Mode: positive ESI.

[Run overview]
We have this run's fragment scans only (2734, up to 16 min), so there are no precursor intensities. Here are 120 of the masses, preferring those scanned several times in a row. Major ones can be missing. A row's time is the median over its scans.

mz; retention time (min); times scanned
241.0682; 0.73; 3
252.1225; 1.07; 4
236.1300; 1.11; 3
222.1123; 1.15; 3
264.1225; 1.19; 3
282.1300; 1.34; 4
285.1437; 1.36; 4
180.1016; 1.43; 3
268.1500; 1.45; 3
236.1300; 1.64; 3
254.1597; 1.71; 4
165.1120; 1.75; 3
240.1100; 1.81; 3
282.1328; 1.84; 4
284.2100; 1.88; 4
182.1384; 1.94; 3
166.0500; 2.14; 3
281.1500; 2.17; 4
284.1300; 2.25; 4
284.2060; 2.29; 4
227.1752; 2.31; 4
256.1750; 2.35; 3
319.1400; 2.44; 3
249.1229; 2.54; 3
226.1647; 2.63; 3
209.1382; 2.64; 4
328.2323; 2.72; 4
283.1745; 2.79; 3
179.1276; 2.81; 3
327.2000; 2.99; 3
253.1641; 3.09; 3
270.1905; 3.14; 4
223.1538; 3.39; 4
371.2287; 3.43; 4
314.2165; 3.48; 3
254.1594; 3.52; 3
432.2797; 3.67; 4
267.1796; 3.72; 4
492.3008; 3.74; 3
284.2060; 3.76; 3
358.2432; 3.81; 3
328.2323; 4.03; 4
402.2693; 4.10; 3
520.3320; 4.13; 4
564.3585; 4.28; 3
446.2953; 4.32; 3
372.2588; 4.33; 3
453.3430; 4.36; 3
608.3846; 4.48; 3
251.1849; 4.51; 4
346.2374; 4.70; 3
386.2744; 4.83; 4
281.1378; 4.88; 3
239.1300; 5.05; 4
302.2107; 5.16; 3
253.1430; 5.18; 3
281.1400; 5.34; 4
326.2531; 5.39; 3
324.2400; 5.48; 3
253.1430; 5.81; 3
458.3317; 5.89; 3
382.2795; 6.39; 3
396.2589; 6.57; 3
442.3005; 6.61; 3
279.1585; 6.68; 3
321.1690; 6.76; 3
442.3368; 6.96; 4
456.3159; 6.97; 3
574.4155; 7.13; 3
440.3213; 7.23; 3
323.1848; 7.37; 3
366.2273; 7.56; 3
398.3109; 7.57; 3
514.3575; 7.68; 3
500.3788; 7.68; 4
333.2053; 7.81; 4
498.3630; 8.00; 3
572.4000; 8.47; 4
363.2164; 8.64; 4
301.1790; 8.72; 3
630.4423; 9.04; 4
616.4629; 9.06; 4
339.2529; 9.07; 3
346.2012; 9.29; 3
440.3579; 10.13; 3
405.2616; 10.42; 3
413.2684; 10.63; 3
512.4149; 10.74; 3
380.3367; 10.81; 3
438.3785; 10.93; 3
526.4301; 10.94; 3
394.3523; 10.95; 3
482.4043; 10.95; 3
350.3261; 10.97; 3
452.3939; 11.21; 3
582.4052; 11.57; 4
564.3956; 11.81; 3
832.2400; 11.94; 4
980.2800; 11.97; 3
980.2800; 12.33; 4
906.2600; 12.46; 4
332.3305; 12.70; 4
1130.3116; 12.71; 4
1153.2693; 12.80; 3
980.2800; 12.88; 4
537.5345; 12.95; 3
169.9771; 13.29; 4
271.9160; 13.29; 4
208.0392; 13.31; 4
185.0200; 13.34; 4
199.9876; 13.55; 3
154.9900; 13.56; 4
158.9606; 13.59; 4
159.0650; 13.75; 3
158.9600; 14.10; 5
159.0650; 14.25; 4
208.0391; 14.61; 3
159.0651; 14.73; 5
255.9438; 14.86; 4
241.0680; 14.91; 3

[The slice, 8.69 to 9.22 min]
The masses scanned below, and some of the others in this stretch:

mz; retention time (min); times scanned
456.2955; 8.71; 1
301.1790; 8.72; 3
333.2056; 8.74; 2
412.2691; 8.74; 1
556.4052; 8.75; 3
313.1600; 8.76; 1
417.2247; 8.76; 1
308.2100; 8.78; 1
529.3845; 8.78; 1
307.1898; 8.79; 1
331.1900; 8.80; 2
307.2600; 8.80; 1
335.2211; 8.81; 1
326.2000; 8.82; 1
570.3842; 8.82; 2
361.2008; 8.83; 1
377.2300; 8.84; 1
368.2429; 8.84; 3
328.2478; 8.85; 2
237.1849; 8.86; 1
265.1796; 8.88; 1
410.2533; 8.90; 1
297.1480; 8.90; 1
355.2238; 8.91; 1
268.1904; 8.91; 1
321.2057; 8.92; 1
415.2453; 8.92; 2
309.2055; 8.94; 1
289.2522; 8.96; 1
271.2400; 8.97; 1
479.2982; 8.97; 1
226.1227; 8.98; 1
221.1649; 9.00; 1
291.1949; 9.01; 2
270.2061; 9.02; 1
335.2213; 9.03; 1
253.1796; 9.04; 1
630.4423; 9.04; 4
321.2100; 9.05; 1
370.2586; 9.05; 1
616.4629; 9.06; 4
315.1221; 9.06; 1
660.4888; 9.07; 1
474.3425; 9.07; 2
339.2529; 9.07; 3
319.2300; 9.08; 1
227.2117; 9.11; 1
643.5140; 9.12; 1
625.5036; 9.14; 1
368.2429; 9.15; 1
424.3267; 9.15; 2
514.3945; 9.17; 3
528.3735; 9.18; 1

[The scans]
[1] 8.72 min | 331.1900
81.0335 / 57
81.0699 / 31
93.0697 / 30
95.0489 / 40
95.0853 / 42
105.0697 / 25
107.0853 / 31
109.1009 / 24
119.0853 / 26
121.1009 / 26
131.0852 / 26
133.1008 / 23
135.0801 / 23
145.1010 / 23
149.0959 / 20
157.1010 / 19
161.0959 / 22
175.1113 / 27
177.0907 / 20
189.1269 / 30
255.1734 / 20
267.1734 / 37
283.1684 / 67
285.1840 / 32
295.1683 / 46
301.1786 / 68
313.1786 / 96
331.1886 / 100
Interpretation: Peaks explained: 313.1786 C20H25O3+, 301.1786 C19H25O3+. The ion is C20H27O4+. Confidence 1.00.

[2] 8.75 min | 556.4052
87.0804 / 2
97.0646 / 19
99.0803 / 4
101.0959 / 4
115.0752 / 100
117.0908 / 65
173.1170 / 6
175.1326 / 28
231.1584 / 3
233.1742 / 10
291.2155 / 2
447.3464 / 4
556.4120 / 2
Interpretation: Assigned ions: 175.1326 C9H19O3+, 117.0908 C6H13O2+, 115.0752 C6H11O2+, 97.0646 C6H9O+. Likely formula C27H54O10 ([M+NH4]+, ion C27H58NO10+). Confidence 0.97.

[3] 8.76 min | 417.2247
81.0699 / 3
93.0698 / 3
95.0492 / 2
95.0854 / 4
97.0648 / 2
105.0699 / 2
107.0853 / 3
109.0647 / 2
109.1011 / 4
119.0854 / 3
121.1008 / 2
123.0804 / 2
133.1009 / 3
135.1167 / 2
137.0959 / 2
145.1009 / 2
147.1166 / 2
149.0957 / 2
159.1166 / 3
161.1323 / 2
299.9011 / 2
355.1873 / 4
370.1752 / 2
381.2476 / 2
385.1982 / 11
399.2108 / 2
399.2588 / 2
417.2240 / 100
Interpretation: Assigned product ions: 385.1982 C21H30NaO5+, 355.1873 C20H28NaO4+, 109.1011 C8H13+, 95.0854 C7H11+. Likely formula C22H34O6 ([M+Na]+, ion C22H34NaO6+). Confidence 0.95.

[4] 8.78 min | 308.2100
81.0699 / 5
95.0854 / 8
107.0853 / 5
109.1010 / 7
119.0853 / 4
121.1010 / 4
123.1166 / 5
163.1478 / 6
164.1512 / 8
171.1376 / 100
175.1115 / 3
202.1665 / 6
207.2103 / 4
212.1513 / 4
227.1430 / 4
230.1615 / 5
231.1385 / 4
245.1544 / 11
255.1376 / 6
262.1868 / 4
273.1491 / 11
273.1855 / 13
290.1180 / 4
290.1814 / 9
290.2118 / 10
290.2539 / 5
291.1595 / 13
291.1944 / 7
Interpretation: Small ions: 171.1376 C10H19O2+, 163.1478 C12H19+, 109.1010 C8H13+, 95.0854 C7H11+, 81.0699 C6H9+.

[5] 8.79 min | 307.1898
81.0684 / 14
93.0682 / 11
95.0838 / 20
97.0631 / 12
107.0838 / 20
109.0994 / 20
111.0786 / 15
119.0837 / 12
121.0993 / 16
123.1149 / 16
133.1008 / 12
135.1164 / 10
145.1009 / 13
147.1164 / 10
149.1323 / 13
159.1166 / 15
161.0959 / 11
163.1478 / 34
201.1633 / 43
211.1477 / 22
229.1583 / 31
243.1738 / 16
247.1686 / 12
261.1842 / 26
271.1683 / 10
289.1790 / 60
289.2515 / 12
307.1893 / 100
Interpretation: Assigned ions: 289.1790 C18H25O3+, 229.1583 C16H21O+, 201.1633 C15H21+, 163.1478 C12H19+. The ion is C18H27O4+. Confidence 0.99.

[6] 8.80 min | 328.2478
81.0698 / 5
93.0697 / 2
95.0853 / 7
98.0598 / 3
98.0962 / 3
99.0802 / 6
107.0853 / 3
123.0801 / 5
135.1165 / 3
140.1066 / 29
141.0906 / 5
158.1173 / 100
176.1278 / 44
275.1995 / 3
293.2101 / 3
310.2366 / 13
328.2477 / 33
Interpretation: Assigned ions: 176.1278 C8H18NO3+, 158.1173 C8H16NO2+. Level 3: C18H33NO4 | [M+H]+ | CC(C)CC1NC(=O)CCCCCCCC(C)OC(=O)CC1O or isomer

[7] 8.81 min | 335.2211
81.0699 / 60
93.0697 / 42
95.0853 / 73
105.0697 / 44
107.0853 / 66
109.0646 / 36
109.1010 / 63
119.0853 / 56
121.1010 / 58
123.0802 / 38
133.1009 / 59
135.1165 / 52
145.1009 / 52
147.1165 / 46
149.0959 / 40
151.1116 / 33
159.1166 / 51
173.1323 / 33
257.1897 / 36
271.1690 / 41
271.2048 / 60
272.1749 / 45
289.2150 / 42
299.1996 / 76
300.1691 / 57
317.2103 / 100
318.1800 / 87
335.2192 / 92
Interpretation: Fragments: 317.2103 C20H29O3+, 299.1996 C20H27O2+, 109.1010 C8H13+, 107.0853 C8H11+, 95.0853 C7H11+, 81.0699 C6H9+. The ion is C20H31O4+. Confidence 0.99.

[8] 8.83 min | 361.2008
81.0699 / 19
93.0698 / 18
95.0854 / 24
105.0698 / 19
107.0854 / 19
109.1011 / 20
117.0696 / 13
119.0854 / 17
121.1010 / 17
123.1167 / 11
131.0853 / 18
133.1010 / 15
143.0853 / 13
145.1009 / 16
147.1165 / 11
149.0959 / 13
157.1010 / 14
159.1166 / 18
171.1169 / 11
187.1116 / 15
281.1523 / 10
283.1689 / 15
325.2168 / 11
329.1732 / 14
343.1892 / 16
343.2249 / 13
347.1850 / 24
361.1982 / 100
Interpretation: Peaks explained: 347.1850 C20H27O5+, 95.0854 C7H11+. The ion is C21H29O5+. Confidence 0.99.

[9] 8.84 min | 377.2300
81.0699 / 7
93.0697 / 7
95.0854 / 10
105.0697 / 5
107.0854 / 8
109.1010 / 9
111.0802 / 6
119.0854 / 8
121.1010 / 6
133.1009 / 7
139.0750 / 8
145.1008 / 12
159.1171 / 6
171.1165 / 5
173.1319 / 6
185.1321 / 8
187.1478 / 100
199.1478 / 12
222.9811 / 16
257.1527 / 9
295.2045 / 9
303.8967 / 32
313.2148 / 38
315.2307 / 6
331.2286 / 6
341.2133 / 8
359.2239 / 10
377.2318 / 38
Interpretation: Fragments: 313.2148 C21H29O2+, 199.1478 C15H19+, 187.1478 C14H19+, 95.0854 C7H11+. The ion is C22H33O5+. Confidence 1.00.

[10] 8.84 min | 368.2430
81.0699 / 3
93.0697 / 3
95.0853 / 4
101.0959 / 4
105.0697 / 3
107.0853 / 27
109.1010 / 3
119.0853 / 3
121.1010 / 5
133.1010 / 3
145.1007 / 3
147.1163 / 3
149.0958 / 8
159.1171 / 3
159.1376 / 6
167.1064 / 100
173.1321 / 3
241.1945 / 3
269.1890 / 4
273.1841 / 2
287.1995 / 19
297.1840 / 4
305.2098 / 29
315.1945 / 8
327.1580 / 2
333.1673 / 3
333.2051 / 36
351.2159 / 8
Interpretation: Assigned product ions: 333.2051 C20H29O4+, 315.1945 C20H27O3+, 305.2098 C19H29O3+, 287.1995 C19H27O2+, 167.1064 C10H15O2+, 107.0853 C8H11+. The ion is C20H34NO5+. Confidence 1.00.

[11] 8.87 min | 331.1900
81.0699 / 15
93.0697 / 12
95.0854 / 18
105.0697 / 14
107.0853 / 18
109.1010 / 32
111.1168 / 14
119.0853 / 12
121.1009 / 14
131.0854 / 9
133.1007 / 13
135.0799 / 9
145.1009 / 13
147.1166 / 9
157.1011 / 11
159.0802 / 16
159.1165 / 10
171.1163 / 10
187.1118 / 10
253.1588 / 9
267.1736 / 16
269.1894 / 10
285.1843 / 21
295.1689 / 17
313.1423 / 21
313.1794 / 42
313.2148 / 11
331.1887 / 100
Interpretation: Fragment formulas: 313.1794 C20H25O3+, 285.1843 C19H25O2+, 109.1010 C8H13+, 107.0853 C8H11+. The ion is C20H27O4+. Confidence 1.00.

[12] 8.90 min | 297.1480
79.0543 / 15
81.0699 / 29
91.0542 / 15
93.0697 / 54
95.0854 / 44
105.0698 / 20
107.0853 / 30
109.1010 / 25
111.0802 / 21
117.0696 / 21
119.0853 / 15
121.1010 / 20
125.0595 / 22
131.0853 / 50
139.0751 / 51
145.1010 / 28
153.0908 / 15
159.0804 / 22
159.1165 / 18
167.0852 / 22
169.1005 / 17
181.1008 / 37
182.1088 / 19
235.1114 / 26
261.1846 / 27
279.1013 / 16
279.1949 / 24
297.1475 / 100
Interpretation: The ion is C19H21O3+. May be an in-source fragment. Confidence 0.95.

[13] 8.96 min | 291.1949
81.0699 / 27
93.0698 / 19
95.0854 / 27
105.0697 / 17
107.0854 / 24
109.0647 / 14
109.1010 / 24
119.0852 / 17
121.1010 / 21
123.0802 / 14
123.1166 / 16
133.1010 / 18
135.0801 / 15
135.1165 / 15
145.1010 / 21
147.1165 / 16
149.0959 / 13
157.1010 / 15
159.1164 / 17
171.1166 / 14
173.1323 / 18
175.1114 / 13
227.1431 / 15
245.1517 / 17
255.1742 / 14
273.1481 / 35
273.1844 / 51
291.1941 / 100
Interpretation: Fragments: 273.1844 C18H25O2+, 95.0854 C7H11+. The ion is C18H27O3+. Confidence 0.99.

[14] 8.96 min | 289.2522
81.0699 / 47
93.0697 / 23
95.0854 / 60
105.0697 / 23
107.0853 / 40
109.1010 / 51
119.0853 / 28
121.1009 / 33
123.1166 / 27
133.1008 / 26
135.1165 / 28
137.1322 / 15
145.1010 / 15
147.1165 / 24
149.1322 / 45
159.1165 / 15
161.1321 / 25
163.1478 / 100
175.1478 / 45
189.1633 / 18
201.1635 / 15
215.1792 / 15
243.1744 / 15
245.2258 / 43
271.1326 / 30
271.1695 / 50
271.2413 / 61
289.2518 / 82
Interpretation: Assigned product ions: 271.2413 C20H31+, 163.1478 C12H19+, 149.1322 C11H17+, 109.1010 C8H13+, 95.0854 C7H11+, 81.0699 C6H9+. The ion is C20H33O+. Confidence 1.00.

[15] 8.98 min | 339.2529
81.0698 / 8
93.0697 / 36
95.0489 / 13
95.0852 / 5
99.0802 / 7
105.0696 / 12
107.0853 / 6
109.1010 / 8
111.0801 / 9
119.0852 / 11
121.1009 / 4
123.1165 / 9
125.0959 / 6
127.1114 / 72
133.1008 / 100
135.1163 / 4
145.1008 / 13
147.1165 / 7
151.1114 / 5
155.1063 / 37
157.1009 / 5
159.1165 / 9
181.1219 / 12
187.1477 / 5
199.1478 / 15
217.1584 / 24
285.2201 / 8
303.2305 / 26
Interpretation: Mass differences fit 2 H2O to 303.2305. Likely formula C20H34O4 ([M+H]+, ion C20H35O4+). Confidence 0.77.

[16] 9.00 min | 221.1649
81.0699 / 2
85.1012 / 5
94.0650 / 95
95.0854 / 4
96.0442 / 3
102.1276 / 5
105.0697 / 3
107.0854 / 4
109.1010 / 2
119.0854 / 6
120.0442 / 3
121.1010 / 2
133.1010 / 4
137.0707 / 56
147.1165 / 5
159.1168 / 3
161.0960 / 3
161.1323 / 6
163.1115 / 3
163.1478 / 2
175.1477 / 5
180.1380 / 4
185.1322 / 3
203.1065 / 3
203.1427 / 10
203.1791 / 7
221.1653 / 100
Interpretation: Likely formula C13H20N2O ([M+H]+, ion C13H21N2O+). Confidence 1.00.

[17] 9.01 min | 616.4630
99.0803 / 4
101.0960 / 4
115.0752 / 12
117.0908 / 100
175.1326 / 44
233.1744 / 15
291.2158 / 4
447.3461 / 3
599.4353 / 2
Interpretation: PPG (10), CC(O)COC(C)COC(C)COC(C)COC(C)COC(C)COC(C)COC(C)COC(C)COC(C)CO or a close isomer (C30H62O11, [M+NH4]+). Confidence 0.95. Class: Organooxygen compounds.
Structure candidates for C30H62O11 [M+NH4]+, most likely first: 0.48 PPG (10), CC(O)COC(C)COC(C)COC(C)COC(C)COC(C)COC(C)COC(C)COC(C)COC(C)CO; 0.10 CC(O)COC(C)COC(C)COC(C)COC(C)COCC(C)OCC(C)OCC(C)OCC(C)OCC(C)O; 0.42 something else

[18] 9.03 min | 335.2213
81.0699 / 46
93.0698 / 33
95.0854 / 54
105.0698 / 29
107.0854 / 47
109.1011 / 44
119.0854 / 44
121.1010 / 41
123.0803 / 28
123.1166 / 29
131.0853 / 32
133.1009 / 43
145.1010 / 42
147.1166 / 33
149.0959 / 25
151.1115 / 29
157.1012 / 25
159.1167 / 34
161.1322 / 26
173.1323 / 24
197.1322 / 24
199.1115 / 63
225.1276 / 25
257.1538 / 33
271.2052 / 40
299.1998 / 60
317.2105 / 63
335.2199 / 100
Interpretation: Mass differences fit H2O to 317.2105, 2 H2O to 299.1998, CH2O2 + H2O to 271.2052. Peaks explained: 317.2105 C20H29O3+, 299.1998 C20H27O2+, 95.0854 C7H11+. The ion is C20H31O4+. Confidence 1.00.

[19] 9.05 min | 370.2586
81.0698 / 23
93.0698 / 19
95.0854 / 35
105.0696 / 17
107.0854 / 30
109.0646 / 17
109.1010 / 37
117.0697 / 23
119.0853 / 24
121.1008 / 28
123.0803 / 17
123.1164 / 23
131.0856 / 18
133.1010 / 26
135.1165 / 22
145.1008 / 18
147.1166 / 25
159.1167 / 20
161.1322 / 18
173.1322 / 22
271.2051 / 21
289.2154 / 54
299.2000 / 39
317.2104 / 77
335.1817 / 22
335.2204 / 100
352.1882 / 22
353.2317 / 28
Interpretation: Assigned product ions: 335.2204 C20H31O4+, 317.2104 C20H29O3+, 299.2000 C20H27O2+, 289.2154 C19H29O2+, 109.1010 C8H13+, 95.0854 C7H11+. Likely formula C20H32O5 ([M+NH4]+, ion C20H36NO5+). Confidence 0.94.

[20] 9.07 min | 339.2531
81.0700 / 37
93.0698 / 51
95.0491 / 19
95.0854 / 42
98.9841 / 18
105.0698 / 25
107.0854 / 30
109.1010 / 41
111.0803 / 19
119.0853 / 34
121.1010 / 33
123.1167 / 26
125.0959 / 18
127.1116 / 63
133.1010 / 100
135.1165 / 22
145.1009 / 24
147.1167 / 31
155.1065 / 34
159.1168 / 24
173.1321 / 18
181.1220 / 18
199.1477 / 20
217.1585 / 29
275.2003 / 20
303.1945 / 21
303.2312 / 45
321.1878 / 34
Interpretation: The ion is C20H35O4+. Confidence 0.99.

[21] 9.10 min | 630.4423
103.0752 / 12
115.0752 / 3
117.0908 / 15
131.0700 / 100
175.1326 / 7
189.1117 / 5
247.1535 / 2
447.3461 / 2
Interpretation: Peaks explained: 175.1326 C9H19O3+, 131.0700 C6H11O3+, 117.0908 C6H13O2+, 103.0752 C5H11O2+. Likely formula C30H60O12 ([M+NH4]+, ion C30H64NO12+). Confidence 0.96.
Structure candidates for C30H60O12 [M+NH4]+, most likely first: 0.09 CC(O)COC(C)COC(C)COC(C)COC(C)COC(C)COC(C)COC(C)COC(C)COC(C)C(=O)O (in silico); 0.06 CC(O)COC(C)COC(C)COC(C)COC(C)COC(C)COC(C)COC(C)COC(C)COCCC(=O)O; 0.85 something else

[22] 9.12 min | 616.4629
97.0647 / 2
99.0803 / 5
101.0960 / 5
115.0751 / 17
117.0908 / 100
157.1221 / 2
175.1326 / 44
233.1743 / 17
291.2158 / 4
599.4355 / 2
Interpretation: Fragment formulas: 233.1743 C12H25O4+, 175.1326 C9H19O3+, 117.0908 C6H13O2+, 115.0751 C6H11O2+, 101.0960 C6H13O+, 99.0803 C6H11O+. PPG (10), CC(O)COC(C)COC(C)COC(C)COC(C)COC(C)COC(C)COC(C)COC(C)COC(C)CO or a close isomer (C30H62O11, [M+NH4]+). Confidence 0.95. Class: Organooxygen compounds.
Structure candidates for C30H62O11 [M+NH4]+, most likely first: 0.48 PPG (10), CC(O)COC(C)COC(C)COC(C)COC(C)COC(C)COC(C)COC(C)COC(C)COC(C)CO; 0.10 CC(O)COC(C)COC(C)COC(C)COC(C)COCC(C)OCC(C)OCC(C)OCC(C)OCC(C)O; 0.42 something else

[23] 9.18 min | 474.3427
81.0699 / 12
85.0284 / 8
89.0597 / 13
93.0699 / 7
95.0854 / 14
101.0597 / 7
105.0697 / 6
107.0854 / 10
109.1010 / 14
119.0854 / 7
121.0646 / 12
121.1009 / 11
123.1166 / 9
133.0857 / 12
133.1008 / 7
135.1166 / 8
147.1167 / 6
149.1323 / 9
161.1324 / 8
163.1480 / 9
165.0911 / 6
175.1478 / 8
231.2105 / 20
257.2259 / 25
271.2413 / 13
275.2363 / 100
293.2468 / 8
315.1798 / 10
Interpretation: Small ions: 121.0646 C8H9O+, 109.1010 C8H13+, 95.0854 C7H11+, 89.0597 C4H9O2+, 81.0699 C6H9+.

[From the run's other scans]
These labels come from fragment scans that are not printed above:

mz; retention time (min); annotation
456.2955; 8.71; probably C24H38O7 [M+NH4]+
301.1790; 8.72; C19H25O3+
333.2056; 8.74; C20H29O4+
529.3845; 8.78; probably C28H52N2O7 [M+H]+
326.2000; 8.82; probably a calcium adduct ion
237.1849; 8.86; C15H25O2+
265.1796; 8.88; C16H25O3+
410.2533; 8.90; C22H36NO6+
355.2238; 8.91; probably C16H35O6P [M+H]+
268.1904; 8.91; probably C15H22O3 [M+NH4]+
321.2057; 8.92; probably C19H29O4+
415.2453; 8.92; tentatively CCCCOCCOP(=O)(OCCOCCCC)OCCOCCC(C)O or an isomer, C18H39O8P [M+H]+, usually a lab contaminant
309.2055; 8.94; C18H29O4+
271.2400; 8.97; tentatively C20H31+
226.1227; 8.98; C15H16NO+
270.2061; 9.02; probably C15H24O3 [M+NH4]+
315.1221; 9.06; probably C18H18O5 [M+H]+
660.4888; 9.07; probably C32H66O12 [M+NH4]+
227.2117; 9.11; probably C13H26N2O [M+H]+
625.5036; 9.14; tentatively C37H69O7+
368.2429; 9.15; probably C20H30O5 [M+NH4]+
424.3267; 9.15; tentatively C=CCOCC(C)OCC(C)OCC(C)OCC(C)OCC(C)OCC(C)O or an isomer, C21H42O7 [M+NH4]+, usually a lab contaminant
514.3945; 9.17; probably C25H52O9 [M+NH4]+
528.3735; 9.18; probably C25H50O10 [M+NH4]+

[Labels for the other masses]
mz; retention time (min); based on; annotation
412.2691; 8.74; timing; probably [M+NH4]+ of the molecule that gives 417.2247 (C22H34O6)
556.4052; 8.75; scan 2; probably C27H54O10 [M+NH4]+
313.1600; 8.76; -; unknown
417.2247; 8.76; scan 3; probably C22H34O6 [M+Na]+
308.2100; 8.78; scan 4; unknown
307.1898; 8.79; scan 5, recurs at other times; C18H27O4+ (perhaps background, or a peak's tail)
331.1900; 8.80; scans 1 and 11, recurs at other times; C20H27O4+ (perhaps background, or a peak's tail)
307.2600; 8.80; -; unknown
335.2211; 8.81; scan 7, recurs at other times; C20H31O4+ (perhaps background, or a peak's tail)
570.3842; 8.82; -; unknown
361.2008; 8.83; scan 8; C21H29O5+
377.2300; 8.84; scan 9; C22H33O5+
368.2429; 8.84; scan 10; C20H34NO5+
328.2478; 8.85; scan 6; tentatively CC(C)CC1NC(=O)CCCCCCCC(C)OC(=O)CC1O or an isomer, C18H33NO4 [M+H]+
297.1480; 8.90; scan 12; probably C19H21O3+
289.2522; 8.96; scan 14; C20H33O+
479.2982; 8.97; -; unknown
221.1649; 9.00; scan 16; probably C13H20N2O [M+H]+
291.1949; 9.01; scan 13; C18H27O3+
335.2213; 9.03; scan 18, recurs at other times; C20H31O4+ (perhaps background, or a peak's tail)
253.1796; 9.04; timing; probably [M+H]+ of the molecule that gives 270.2061 (C15H24O3)
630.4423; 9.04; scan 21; probably C30H60O12 [M+NH4]+
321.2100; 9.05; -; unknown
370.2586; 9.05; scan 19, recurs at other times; probably C20H32O5 [M+NH4]+ (perhaps background, or a peak's tail)
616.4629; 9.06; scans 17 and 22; PPG (10) or an isomer, C30H62O11 [M+NH4]+, usually a lab contaminant
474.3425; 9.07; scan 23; unknown
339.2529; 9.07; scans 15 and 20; probably C20H34O4 [M+H]+
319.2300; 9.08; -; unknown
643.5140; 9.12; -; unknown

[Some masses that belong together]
- At 8.76 min, 2 masses probably come from one molecule, C22H34O6: 417.2247 [M+Na]+ and 412.2691 [M+NH4]+.
- At 9.02 min, 2 masses probably come from one molecule, C15H24O3: 270.2061 [M+NH4]+ and 253.1796 [M+H]+.